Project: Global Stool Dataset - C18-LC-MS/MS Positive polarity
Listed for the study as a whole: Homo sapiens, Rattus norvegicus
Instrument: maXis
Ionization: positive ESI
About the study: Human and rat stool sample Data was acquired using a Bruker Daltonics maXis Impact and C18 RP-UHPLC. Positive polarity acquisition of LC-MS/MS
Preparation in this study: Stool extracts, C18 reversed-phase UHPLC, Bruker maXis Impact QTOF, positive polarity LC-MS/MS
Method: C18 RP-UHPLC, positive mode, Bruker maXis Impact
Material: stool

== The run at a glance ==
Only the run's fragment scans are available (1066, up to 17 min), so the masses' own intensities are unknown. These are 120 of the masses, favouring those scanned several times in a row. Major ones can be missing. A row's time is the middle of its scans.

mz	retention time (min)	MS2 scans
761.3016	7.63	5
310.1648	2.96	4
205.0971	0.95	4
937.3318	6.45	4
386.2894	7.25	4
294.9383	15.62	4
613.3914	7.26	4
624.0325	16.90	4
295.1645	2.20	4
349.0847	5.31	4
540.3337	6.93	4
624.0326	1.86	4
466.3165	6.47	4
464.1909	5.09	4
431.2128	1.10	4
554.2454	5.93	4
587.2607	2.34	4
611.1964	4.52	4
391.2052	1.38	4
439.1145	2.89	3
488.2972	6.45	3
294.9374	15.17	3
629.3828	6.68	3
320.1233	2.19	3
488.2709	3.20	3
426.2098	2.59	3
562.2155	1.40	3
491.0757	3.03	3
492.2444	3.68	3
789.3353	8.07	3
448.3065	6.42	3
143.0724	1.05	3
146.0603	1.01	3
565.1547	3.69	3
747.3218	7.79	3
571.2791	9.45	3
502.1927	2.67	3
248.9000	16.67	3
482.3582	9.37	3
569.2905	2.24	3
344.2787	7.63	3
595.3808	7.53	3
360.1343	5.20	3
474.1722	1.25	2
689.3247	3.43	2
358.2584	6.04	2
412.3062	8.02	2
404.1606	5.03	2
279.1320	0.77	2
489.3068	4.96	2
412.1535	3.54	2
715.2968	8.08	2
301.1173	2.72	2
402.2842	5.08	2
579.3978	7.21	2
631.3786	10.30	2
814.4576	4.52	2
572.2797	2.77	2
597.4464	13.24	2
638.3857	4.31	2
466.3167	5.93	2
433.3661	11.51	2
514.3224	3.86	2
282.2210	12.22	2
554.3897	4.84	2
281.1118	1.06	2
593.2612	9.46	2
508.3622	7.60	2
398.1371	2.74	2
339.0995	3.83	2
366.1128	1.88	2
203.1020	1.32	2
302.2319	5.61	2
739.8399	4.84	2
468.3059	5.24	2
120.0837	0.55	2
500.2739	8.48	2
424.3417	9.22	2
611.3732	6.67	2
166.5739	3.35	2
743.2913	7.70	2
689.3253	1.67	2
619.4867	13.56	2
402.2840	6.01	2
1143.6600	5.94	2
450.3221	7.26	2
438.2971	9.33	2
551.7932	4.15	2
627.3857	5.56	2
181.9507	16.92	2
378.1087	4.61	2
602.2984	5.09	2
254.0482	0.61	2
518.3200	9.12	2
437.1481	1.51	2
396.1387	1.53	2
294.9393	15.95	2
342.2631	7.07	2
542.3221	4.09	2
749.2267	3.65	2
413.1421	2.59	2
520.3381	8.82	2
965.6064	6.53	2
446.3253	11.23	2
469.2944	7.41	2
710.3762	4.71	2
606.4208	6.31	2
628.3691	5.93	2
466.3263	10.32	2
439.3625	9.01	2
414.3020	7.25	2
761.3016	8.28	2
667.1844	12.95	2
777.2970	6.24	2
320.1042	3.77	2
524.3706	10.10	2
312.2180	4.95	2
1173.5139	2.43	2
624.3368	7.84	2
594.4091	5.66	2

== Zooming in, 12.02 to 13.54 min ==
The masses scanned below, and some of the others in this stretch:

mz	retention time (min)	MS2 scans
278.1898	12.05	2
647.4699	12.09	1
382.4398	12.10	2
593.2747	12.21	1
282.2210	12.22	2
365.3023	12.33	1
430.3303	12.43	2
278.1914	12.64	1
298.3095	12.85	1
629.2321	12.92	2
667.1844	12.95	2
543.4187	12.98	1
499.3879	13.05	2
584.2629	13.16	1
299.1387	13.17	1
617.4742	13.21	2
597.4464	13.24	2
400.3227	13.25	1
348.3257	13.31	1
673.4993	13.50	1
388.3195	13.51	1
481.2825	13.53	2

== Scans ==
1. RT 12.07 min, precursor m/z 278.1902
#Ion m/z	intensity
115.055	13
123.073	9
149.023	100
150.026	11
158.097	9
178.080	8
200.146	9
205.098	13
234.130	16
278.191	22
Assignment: Ion formula probably C20H24N+. This scan alone may not settle the call. Much of the strong signal is not assigned to this ion.

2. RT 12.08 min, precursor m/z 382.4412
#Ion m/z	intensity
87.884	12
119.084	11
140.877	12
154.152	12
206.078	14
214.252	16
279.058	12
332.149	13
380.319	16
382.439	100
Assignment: Ion formula probably C26H56N+. This scan alone may not settle the call. Much of the strong signal is not assigned to this ion.

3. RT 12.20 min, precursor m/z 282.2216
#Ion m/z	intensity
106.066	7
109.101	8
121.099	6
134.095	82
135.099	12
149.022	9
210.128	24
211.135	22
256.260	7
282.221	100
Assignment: C20H28N+; most likely C20H27N as [M+H]+. No structure assigned. Estimated probability 0.90.
Ranked candidates for C20H27N [M+H]+: DBDPA, CC(C)(C)c1ccc(Nc2ccc(C(C)(C)C)cc2)cc1: 0.34; N-phenyl-4-(2,4,4-trimethylpentan-2-yl)aniline, CC(C)(C)CC(C)(C)c1ccc(Nc2ccccc2)cc1: 0.22; other: 0.44
Peak formulas, by exact mass: 282.221: C20H28N+ (precursor); 210.128: C15H16N+; 134.095: C9H12N+; 121.099: C9H13+; 109.101: C8H13+; 106.066: C7H8N+

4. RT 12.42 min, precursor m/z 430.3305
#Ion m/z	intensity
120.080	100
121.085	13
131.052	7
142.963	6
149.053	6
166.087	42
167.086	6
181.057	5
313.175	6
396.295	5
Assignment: Composition C27H44NO3+; not identified further. Estimated probability 1.00.
Peak formulas, by exact mass: 167.086: C13H11+; 166.087: C9H12NO2+; 120.080: C8H10N+

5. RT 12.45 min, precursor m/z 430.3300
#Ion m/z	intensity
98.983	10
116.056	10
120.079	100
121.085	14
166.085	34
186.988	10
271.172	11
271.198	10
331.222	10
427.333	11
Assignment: Composition C27H44NO3+; not identified further. Estimated probability 0.98.
Peak formulas, by exact mass: 166.085: C9H12NO2+; 120.079: C8H10N+

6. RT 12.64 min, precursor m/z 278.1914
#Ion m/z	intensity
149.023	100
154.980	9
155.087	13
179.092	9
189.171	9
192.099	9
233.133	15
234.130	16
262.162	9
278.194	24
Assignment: Ion formula probably C20H24N+. This scan alone may not settle the call. Much of the strong signal is not assigned to this ion.

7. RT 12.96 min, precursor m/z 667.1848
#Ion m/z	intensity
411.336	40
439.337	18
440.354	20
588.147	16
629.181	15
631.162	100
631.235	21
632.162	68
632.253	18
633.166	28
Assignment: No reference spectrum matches. No formula scored well. Neutral losses: 2 H2O to 631.162.

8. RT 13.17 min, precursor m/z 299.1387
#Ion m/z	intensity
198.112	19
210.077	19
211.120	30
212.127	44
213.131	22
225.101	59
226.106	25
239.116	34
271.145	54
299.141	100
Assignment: Ion formula probably C17H19N2O3+.

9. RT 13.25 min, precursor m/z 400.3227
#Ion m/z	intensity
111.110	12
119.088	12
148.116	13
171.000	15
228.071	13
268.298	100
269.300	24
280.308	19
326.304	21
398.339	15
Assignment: Ion formula probably C23H46NO2S+. This scan alone may not settle the call.

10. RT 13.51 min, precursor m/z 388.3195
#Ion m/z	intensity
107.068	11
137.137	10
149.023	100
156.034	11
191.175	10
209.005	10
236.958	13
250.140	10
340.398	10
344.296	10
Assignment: Ion formula probably C25H42NO2+. This scan alone may not settle the call. Much of the strong signal is not assigned to this ion.

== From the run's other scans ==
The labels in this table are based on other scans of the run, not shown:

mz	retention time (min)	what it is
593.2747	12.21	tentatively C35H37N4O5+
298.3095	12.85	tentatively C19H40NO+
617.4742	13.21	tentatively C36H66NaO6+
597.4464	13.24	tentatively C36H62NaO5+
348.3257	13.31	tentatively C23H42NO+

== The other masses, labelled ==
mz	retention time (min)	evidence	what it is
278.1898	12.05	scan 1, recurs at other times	tentatively C20H24N+ (the spectrum may be mixed) (perhaps background, or a peak's tail)
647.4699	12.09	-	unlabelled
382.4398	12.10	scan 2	tentatively C26H56N+ (the spectrum may be mixed)
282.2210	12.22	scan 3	probably C20H27N [M+H]+
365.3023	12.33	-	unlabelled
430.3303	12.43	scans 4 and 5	C27H44NO3+
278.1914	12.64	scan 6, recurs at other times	tentatively C20H24N+ (the spectrum may be mixed) (perhaps background, or a peak's tail)
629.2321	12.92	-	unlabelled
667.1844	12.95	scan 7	unlabelled
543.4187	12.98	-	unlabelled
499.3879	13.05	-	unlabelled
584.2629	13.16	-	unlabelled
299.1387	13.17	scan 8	tentatively C17H19N2O3+
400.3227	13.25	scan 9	tentatively C23H46NO2S+
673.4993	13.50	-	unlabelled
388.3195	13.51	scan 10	tentatively C25H42NO2+ (the spectrum may be mixed)
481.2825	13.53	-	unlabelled